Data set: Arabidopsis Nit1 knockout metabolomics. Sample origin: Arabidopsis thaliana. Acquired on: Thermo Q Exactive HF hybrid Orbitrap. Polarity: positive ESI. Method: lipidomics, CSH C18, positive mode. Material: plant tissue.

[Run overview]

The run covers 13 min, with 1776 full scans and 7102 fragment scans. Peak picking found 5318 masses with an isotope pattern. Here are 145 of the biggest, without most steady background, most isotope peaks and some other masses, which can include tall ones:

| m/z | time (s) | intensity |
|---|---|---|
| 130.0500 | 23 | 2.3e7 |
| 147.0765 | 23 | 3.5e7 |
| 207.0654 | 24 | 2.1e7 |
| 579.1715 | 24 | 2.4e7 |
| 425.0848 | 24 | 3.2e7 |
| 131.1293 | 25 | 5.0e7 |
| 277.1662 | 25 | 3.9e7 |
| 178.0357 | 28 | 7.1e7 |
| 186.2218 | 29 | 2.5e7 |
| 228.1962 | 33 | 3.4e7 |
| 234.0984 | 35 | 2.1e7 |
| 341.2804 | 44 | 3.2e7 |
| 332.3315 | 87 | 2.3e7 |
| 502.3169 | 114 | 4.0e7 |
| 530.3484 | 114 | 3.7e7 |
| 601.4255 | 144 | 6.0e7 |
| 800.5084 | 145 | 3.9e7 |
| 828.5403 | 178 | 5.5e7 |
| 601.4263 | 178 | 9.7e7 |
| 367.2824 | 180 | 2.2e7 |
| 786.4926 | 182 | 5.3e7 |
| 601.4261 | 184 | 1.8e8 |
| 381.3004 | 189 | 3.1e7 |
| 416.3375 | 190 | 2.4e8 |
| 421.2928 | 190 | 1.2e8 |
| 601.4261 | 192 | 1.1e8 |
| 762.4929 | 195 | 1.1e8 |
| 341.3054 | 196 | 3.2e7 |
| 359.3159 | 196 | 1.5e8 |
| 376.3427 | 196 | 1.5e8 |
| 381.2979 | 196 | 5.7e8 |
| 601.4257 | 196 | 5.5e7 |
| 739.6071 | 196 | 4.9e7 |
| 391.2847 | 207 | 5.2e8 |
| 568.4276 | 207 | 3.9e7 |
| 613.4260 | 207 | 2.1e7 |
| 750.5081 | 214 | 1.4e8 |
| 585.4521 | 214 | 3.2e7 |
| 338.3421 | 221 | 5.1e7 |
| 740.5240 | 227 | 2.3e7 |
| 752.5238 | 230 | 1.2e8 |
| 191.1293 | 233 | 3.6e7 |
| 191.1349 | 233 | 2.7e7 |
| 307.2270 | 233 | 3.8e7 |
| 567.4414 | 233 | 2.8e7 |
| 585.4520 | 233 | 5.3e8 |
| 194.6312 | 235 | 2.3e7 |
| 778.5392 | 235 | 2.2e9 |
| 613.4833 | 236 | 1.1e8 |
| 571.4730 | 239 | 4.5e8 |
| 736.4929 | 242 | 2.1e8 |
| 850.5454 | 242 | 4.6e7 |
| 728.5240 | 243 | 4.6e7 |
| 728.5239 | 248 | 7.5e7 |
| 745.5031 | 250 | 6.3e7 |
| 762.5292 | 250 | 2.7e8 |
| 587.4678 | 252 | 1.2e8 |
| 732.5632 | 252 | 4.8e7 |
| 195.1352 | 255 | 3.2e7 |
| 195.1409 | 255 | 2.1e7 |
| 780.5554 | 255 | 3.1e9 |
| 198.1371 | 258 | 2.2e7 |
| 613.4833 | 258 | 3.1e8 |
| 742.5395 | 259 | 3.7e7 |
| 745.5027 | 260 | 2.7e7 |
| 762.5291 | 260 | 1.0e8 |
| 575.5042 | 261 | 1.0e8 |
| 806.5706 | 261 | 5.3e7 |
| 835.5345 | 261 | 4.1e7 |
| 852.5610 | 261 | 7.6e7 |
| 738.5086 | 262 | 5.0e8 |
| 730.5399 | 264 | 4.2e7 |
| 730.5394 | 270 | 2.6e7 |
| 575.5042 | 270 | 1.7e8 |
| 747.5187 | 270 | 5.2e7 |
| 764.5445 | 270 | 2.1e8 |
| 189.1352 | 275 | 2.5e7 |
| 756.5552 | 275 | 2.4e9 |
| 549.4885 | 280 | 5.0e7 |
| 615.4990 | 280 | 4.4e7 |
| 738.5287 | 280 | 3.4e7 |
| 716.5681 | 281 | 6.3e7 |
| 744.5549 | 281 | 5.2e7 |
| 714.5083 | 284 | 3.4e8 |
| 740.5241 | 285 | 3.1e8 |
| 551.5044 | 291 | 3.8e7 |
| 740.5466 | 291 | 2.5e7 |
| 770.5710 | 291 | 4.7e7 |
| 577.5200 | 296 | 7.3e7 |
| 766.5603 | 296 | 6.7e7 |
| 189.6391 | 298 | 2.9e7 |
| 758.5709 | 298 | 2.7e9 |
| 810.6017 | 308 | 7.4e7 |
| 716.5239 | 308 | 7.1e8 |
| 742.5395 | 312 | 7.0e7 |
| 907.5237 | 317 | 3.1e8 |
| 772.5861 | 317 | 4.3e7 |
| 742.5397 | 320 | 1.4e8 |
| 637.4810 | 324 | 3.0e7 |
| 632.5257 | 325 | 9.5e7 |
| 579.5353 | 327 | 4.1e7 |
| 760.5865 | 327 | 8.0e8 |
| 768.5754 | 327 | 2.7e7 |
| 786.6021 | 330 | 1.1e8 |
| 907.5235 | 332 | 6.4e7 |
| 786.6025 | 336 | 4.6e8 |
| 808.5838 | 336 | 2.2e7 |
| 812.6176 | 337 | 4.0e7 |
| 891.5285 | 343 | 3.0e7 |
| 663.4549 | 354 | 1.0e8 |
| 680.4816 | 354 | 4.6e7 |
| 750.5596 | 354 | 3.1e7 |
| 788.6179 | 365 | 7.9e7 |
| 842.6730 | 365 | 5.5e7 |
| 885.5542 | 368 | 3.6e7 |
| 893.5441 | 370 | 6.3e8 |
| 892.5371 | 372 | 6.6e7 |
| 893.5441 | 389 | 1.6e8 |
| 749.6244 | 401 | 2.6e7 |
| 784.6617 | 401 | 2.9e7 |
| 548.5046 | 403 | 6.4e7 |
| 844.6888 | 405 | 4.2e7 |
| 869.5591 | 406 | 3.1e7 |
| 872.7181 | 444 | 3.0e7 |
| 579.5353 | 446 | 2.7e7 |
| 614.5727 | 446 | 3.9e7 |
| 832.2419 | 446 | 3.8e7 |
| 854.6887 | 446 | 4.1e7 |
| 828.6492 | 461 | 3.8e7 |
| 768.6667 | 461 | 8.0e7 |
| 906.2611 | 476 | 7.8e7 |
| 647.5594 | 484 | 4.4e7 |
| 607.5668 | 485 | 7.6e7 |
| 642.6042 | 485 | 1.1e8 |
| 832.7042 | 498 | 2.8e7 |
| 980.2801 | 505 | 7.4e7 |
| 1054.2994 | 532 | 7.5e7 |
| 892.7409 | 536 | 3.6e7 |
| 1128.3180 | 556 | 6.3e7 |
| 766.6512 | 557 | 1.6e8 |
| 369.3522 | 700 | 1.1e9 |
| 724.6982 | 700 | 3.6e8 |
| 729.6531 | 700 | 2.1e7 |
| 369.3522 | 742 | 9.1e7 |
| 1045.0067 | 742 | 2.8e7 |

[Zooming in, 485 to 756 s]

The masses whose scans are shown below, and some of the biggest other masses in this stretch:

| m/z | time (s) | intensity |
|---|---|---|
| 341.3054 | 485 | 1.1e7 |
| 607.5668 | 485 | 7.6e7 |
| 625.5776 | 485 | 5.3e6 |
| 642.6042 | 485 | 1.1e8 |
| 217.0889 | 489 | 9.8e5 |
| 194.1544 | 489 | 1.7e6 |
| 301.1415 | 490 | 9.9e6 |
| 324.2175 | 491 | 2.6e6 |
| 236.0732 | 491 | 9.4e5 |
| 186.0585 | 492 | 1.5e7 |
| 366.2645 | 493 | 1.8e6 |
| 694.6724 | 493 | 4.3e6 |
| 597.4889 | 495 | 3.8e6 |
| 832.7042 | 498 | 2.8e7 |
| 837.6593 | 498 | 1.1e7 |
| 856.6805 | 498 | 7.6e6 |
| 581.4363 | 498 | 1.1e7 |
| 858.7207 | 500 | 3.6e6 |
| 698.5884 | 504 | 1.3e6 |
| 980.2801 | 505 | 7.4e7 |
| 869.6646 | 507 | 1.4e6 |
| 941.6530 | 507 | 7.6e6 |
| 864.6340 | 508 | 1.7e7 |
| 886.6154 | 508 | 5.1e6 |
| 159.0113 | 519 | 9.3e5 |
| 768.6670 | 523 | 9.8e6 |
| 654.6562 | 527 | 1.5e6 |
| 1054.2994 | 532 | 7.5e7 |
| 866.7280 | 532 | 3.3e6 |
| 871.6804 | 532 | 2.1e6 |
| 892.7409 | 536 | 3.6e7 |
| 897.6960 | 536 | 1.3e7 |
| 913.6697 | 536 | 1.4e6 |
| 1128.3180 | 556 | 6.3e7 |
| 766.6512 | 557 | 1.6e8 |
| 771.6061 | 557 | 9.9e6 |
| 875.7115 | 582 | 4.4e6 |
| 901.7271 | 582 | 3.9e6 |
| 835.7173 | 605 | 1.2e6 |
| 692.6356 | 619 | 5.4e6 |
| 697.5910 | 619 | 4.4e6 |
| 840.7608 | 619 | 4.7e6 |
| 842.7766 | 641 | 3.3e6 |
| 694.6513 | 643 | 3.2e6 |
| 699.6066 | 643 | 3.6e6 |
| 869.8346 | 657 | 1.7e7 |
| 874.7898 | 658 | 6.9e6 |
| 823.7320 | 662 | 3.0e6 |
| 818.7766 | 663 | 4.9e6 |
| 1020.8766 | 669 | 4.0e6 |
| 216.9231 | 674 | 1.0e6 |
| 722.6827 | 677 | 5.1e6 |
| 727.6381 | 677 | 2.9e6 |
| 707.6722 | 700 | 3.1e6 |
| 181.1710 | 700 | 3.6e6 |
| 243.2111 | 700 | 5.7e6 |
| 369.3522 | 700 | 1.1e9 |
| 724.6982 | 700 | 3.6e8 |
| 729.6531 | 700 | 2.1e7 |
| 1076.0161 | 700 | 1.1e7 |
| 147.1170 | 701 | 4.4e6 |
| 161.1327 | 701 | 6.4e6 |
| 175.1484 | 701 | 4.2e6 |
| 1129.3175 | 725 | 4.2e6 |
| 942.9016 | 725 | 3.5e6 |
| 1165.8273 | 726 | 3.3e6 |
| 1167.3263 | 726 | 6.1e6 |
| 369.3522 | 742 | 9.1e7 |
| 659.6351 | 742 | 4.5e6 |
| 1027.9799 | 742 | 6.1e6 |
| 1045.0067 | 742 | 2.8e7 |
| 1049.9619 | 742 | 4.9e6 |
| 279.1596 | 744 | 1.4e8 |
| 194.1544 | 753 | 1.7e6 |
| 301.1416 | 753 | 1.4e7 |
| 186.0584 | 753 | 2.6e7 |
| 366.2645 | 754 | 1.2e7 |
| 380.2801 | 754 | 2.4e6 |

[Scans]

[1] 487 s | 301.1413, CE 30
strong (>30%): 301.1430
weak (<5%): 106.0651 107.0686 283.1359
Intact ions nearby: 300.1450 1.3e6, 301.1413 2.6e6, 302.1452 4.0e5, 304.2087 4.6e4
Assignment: Ion formula probably C16H22NaO4+. A better scan would help confirm this.

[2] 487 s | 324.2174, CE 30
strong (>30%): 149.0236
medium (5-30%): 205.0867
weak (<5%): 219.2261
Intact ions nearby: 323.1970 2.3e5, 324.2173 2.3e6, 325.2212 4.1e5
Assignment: Likely Dipentyl phthalate, CCCCCOC(=O)c1ccccc1C(=O)OCCCCC or a close isomer (C18H26O4, [M+NH4]+). Class: Benzene and substituted derivatives.

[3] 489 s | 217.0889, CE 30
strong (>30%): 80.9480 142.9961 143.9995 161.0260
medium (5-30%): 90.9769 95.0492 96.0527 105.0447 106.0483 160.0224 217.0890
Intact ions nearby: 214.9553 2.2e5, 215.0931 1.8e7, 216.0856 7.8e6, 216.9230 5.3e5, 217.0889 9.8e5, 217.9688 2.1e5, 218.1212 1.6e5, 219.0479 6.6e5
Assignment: Mass differences fit C4H8 to 161.0260. Small ions: 95.0492 C6H7O+.

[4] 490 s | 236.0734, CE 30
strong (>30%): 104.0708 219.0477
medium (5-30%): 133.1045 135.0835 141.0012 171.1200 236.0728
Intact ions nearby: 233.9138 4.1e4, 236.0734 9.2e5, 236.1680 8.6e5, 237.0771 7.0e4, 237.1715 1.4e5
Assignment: Mass differences fit NH3 to 219.0477. Ion formula probably C12H14NO2S+. This spectrum alone may not be enough to confirm it.

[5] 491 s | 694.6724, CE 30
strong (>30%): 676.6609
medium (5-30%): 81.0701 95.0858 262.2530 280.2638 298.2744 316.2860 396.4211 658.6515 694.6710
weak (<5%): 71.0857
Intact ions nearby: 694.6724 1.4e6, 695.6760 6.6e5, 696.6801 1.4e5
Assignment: Mass differences fit H2O to 676.6609, 2 H2O to 658.6515. Peaks explained: 676.6609 C44H86NO3+, 280.2638 C18H34NO+. Probably Cer 44:1;O3, C44H87NO4, as [M+H]+.

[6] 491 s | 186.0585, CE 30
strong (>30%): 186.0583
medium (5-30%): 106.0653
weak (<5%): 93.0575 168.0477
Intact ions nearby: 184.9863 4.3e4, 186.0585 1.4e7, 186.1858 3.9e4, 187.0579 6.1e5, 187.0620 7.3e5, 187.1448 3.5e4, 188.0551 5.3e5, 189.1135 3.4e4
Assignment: Mass differences fit H2O to 168.0477. Ion formula probably C8H12NO2S+. This spectrum alone may not be enough to confirm it.

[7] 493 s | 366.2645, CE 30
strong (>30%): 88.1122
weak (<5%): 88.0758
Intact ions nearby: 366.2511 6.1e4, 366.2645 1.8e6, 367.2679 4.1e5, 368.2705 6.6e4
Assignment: Peaks explained: 88.1122 C5H14N+, 88.0758 C4H10NO+. Ion formula probably C21H36NO4+.

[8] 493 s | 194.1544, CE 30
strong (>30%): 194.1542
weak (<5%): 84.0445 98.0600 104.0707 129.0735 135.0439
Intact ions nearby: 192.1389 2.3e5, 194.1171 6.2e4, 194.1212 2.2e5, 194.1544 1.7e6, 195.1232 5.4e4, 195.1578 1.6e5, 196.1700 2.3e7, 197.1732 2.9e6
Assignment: Ion formula probably C12H20NO+. This spectrum alone may not be enough to confirm it.

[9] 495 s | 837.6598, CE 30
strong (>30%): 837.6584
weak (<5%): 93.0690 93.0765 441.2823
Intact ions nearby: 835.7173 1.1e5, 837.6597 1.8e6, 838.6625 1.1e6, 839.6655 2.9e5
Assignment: Likely Sitoindoside I, CCCCCCCCCCCCCCCC(=O)OCC1OC(OC2CCC3(C)C(=CCC4C3CCC3(C)C(C(C)CCC(CC)C(C)C)CCC43)C2)C(O)C(O)C1O or a close isomer (C51H90O7, [M+Na]+).

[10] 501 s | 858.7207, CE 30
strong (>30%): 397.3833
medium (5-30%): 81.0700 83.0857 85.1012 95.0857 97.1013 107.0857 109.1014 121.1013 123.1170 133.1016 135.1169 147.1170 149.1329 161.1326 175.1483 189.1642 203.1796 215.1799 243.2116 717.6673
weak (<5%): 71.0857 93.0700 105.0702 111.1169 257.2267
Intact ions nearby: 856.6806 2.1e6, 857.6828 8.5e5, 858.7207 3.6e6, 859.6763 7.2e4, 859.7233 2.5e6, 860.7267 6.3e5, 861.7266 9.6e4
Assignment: Fragment formulas: 397.3833 C29H49+, 147.1170 C11H15+. C53H96NO7+; most likely C53H92O7 as [M+NH4]+. No structure assigned.

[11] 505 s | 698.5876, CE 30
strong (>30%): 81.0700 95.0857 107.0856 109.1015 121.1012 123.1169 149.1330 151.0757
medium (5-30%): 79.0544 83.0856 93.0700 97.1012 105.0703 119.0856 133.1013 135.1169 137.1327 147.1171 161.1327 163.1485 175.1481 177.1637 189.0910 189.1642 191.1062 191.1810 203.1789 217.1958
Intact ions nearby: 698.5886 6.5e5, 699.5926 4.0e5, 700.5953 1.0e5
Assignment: Ion formula probably C46H77NNaO2+. This ion alone may not settle the call.

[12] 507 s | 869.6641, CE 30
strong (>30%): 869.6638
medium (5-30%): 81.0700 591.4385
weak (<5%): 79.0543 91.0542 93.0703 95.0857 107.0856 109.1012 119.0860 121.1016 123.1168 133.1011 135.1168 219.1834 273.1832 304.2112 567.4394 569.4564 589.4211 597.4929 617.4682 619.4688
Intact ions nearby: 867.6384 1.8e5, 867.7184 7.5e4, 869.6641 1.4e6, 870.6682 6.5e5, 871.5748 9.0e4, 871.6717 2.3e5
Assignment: Ion formula probably C55H90NaO6+.

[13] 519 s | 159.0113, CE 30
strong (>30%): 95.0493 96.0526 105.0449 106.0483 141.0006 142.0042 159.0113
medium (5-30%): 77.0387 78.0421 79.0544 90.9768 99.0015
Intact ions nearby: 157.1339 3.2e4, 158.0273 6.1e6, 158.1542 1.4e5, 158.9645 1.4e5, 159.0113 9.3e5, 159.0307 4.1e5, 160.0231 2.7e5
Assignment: Mass differences fit H2O to 141.0006. Assigned ions: 141.0006 C6H5O2S+, 95.0493 C6H7O+, 79.0544 C6H7+, 77.0387 C6H5+. Composition C6H7O3S+; not identified further. Some main peaks are unassigned, so the spectrum may be mixed.

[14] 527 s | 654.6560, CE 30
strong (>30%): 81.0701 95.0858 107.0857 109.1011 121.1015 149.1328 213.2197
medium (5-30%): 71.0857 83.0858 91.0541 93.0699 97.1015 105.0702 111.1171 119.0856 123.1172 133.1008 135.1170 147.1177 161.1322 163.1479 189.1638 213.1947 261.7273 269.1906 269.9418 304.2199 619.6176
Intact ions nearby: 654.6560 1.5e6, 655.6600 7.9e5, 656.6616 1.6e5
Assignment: Fragments: 149.1328 C11H17+, 121.1015 C9H13+, 109.1011 C8H13+, 107.0857 C8H11+, 95.0858 C7H11+, 81.0701 C6H9+. Ion formula probably C45H84NO+.
Structure candidates for C45H80O [M+NH4]+, most likely first:
  CC(=CCO)CCC=C(C)CCC=C(C)CCC=C(C)CCC=C(C)CCC=C(C)CCCC(C)CCCC(C)CCCC(C)C, p=14%
  CCCCCCCCC=CCCCCCCCCCC(C)CCCC(C)C1CCC2C3CC=C4CC(O)CCC4(C)C3CCC12C, p=12%
  other, p=74%

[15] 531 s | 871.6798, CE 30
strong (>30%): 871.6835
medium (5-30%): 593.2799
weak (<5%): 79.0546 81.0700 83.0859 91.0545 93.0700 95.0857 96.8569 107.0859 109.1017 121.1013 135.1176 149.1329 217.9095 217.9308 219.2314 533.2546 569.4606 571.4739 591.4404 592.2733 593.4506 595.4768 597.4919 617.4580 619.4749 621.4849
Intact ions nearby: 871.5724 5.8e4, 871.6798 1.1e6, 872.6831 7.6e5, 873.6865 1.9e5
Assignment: Fragment formulas: 617.4580 C41H61O4+, 571.4739 C37H63O4+, 121.1013 C9H13+, 95.0857 C7H11+, 93.0700 C7H9+, 81.0700 C6H9+. Composition C55H92NaO6+; not identified further. Class: Glycerolipids.

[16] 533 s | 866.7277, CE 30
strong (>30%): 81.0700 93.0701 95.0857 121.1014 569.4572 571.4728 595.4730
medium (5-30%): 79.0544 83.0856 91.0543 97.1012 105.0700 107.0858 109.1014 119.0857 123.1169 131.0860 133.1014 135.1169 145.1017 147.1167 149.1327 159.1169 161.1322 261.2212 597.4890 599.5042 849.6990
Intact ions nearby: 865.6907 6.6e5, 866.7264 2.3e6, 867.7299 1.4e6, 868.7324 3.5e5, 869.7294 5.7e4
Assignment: Assigned ions: 595.4730 C39H63O4+, 571.4728 C37H63O4+, 81.0700 C6H9+. [M+NH4]+ of TG 52:7, C55H92O6 (rule-based lipid annotation).

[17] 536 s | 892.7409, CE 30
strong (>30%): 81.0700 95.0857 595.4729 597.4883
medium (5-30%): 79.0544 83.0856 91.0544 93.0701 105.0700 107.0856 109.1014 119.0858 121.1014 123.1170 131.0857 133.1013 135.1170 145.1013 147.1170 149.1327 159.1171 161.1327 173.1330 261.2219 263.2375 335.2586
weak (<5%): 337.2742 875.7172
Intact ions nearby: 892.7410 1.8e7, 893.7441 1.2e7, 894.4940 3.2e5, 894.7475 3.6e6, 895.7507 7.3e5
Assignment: Assigned ions: 597.4883 C39H65O4+, 595.4729 C39H63O4+. Level 3: TG 54:8 | C57H94O6 | [M+NH4]+. Sum composition; the individual chains are not resolved.

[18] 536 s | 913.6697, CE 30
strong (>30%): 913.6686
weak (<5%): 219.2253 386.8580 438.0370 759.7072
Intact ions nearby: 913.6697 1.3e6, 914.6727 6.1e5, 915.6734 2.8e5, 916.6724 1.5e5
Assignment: Comes out with scan 17, and together they fit one molecule, C57H94O6, as [M+NH4]+ there and [M+K]+ here. So this ion is probably C57H94KO6+.

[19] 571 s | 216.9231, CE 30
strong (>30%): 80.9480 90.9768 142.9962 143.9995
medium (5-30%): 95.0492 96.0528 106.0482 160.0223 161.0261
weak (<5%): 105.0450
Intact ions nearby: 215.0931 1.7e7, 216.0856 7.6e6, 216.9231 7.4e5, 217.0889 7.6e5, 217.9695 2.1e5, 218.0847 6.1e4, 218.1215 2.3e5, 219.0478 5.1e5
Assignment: Reads as salt cluster ion (C2O2ClF3Na3+). The spectrum may be mixed.

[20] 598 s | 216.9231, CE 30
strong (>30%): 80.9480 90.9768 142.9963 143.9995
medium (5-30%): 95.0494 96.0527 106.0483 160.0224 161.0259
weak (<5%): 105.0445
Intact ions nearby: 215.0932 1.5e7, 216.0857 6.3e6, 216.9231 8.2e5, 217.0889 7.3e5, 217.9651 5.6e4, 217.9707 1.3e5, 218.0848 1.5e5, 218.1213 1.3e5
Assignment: Reads as salt cluster ion (C2O2ClF3Na3+).

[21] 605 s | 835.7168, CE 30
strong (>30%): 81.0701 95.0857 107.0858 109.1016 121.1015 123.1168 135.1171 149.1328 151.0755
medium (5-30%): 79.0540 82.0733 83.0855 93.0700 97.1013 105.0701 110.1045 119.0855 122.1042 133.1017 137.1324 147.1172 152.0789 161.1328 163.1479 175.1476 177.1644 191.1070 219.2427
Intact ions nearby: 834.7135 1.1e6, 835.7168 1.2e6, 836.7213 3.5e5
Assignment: Small ions: 151.0755 C9H11O2+, 121.1015 C9H13+, 109.1016 C8H13+, 95.0857 C7H11+, 81.0701 C6H9+.

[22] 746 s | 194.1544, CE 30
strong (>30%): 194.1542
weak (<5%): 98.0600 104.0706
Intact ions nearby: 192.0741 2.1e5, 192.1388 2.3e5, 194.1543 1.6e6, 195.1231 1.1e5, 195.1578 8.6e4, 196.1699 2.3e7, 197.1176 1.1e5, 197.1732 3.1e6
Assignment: Ion formula probably C12H20NO+.

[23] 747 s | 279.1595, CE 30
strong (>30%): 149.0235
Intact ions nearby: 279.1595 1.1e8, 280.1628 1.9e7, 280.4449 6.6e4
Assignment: [M+H]+ of C16H22O4; a weak lead is Dibutyl phthalate, CCCCOC(=O)c1ccccc1C(=O)OCCCC or something close to it. Class: Benzene and substituted derivatives.
Structure candidates for C16H22O4 [M+H]+, most likely first:
  Dibutyl phthalate, CCCCOC(=O)c1ccccc1C(=O)OCCCC, p=48%
  Diisobutyl phthalate, CC(C)COC(=O)c1ccccc1C(=O)OCC(C)C, p=7%
  Octyl hydrogen phthalate, CCCCCCCCOC(=O)c1ccccc1C(=O)O, p=5%
  other, p=40%

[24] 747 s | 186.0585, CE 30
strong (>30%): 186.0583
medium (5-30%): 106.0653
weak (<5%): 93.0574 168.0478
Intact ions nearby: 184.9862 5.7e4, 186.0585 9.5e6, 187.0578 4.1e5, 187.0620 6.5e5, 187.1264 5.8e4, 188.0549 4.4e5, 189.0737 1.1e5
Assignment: Mass differences fit H2O to 168.0478. Ion formula probably C8H12NO2S+. This spectrum alone may not be enough to confirm it.

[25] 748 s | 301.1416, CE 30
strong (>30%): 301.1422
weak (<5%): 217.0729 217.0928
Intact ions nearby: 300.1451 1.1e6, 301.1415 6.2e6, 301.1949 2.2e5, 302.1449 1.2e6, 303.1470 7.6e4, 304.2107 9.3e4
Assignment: Ion formula probably C16H22NaO4+. A better scan would help confirm this.

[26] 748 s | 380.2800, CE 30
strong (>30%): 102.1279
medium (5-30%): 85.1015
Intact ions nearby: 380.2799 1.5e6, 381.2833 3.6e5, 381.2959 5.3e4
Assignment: Assigned ions: 102.1279 C6H16N+, 85.1015 C6H13+. Ion formula probably C22H38NO4+.

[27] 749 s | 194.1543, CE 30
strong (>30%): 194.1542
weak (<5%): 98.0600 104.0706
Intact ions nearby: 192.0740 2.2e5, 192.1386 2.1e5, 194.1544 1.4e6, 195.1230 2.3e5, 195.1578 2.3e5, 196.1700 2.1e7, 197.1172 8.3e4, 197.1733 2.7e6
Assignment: Ion formula probably C12H20NO+.

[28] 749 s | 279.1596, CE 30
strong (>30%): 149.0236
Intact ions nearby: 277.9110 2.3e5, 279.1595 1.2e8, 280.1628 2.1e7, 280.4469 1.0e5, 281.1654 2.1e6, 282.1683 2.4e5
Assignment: [M+H]+ of C16H22O4; a weak lead is Dibutyl phthalate, CCCCOC(=O)c1ccccc1C(=O)OCCCC or something close to it. Class: Benzene and substituted derivatives.
Structure candidates for C16H22O4 [M+H]+, most likely first:
  Dibutyl phthalate, CCCCOC(=O)c1ccccc1C(=O)OCCCC, p=48%
  Diisobutyl phthalate, CC(C)COC(=O)c1ccccc1C(=O)OCC(C)C, p=7%
  Octyl hydrogen phthalate, CCCCCCCCOC(=O)c1ccccc1C(=O)O, p=5%
  other, p=40%

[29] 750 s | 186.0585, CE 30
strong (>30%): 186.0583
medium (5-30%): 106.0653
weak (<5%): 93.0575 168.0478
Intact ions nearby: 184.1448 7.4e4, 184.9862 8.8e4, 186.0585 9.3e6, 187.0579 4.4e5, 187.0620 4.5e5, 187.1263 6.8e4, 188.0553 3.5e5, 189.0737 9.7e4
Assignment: Mass differences fit H2O to 168.0478. Ion formula probably C8H12NO2S+. This spectrum alone may not be enough to confirm it.

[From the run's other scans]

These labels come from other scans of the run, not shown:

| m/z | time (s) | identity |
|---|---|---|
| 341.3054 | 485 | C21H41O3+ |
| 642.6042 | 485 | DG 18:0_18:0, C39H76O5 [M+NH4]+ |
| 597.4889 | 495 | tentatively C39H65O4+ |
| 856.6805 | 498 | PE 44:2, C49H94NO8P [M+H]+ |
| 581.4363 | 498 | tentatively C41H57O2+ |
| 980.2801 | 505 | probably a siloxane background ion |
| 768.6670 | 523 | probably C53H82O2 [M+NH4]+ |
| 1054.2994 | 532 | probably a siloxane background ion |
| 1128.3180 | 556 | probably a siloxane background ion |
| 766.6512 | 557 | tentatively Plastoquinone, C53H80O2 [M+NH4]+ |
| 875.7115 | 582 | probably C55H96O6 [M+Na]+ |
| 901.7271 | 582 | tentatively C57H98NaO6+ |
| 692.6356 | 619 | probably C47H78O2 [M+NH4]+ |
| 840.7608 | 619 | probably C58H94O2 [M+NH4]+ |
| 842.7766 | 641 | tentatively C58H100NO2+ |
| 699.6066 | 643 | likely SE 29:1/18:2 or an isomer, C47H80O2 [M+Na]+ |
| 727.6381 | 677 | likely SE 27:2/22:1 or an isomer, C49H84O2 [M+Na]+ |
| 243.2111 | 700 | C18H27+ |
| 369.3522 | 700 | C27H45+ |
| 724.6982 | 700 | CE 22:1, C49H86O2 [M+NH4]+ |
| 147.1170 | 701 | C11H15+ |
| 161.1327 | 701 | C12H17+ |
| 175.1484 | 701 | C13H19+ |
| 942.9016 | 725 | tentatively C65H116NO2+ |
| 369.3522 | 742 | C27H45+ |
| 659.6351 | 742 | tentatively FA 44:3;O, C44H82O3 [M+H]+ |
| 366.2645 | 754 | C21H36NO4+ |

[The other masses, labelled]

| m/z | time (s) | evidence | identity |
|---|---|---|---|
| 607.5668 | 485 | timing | probably [M+H-H2O]+ of the molecule that gives 642.6042 (DG 18:0_18:0) |
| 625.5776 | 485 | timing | probably [M+H]+ of the molecule that gives 642.6042 (DG 18:0_18:0) |
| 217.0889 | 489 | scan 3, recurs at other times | unknown (perhaps background, or a peak's tail) |
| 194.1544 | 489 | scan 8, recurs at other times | tentatively C12H20NO+ (perhaps background, or a peak's tail) |
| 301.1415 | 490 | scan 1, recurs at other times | tentatively C16H22NaO4+ (perhaps background, or a peak's tail) |
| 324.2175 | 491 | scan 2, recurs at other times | likely Dipentyl phthalate or an isomer, C18H26O4 [M+NH4]+, usually a lab contaminant (perhaps background, or a peak's tail) |
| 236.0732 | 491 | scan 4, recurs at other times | tentatively C12H14NO2S+ (perhaps background, or a peak's tail) |
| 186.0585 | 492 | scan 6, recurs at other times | tentatively C8H12NO2S+ (perhaps background, or a peak's tail) |
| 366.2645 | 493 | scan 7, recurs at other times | tentatively C21H36NO4+ (perhaps background, or a peak's tail) |
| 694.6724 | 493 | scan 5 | likely Cer 44:1;O3, C44H87NO4 [M+H]+ |
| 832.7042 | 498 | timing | probably [M+NH4]+ of the molecule that gives 837.6593 (likely Sitoindoside I or an isomer) |
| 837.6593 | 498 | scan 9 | likely Sitoindoside I or an isomer, C51H90O7 [M+Na]+ |
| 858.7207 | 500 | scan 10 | probably C53H92O7 [M+NH4]+ |
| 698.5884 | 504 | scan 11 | tentatively C46H77NNaO2+ |
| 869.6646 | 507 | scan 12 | tentatively C55H90NaO6+ |
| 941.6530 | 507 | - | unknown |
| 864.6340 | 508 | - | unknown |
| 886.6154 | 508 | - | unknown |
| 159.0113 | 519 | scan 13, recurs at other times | probably C6H7O3S+ (the spectrum may be mixed) (perhaps background, or a peak's tail) |
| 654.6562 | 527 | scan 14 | tentatively C45H84NO+ |
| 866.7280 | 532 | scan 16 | TG 52:7, C55H92O6 [M+NH4]+ |
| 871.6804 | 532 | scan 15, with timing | probably [M+Na]+ of the molecule that gives 866.7280 (TG 52:7) |
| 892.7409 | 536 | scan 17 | TG 54:8, C57H94O6 [M+NH4]+ |
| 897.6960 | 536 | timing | probably [M+Na]+ of the molecule that gives 892.7409 (TG 54:8) |
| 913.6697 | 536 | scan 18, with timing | probably [M+K]+ of the molecule that gives 892.7409 (TG 54:8) |
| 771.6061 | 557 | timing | probably [M+Na]+ of the molecule that gives 766.6512 (tentatively Plastoquinone) |
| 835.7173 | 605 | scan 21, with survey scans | probably an isotope peak of 834.7141 |
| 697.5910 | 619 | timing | probably [M+Na]+ of the molecule that gives 692.6356 (C47H78O2) |
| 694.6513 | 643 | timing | probably [M+NH4]+ of the molecule that gives 699.6066 (likely SE 29:1/18:2 or an isomer) |
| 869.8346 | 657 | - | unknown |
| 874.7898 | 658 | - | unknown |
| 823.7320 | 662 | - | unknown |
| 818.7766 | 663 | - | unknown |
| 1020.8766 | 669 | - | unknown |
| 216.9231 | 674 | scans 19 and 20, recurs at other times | probably a salt cluster ion (perhaps background, or a peak's tail) |
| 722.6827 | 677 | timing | probably [M+NH4]+ of the molecule that gives 727.6381 (likely SE 27:2/22:1 or an isomer) |
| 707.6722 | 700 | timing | probably [M+H]+ of the molecule that gives 724.6982 (CE 22:1) |
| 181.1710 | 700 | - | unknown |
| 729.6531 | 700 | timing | probably [M+Na]+ of the molecule that gives 724.6982 (CE 22:1) |
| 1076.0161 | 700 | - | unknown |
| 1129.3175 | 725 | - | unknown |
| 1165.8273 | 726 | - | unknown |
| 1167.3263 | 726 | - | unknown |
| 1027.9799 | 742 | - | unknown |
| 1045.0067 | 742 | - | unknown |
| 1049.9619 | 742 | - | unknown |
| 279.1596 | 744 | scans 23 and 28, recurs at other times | tentatively Dibutyl phthalate or an isomer, C16H22O4 [M+H]+, usually a lab contaminant (perhaps background, or a peak's tail) |
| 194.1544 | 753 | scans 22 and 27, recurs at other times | tentatively C12H20NO+ (perhaps background, or a peak's tail) |
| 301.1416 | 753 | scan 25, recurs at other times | tentatively C16H22NaO4+ (perhaps background, or a peak's tail) |
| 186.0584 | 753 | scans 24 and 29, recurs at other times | tentatively C8H12NO2S+ (perhaps background, or a peak's tail) |
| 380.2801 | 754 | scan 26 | tentatively C22H38NO4+ |

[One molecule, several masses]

- At 485 s, 3 masses probably come from one molecule, DG 18:0_18:0 (C39H76O5): 642.6042 [M+NH4]+, 625.5776 [M+H]+ and 607.5668 [M+H-H2O]+.
- At 498 s, 2 masses probably come from one molecule, likely Sitoindoside I or an isomer (C51H90O7): 837.6593 [M+Na]+ and 832.7042 [M+NH4]+.
- At 532 s, 2 masses probably come from one molecule, TG 52:7 (C55H92O6): 866.7280 [M+NH4]+ and 871.6804 [M+Na]+.
- At 536 s, 3 masses probably come from one molecule, TG 54:8 (C57H94O6): 892.7409 [M+NH4]+, 897.6960 [M+Na]+ and 913.6697 [M+K]+.
- At 557 s, 2 masses probably come from one molecule, tentatively Plastoquinone (C53H80O2): 766.6512 [M+NH4]+ and 771.6061 [M+Na]+.
- At 619 s, 2 masses probably come from one molecule, C47H78O2: 692.6356 [M+NH4]+ and 697.5910 [M+Na]+.
- At 643 s, 2 masses probably come from one molecule, likely SE 29:1/18:2 or an isomer (C47H80O2): 699.6066 [M+Na]+ and 694.6513 [M+NH4]+.
- At 677 s, 2 masses probably come from one molecule, likely SE 27:2/22:1 or an isomer (C49H84O2): 727.6381 [M+Na]+ and 722.6827 [M+NH4]+.
- At 700 s, 3 masses probably come from one molecule, CE 22:1 (C49H86O2): 724.6982 [M+NH4]+, 707.6722 [M+H]+ and 729.6531 [M+Na]+.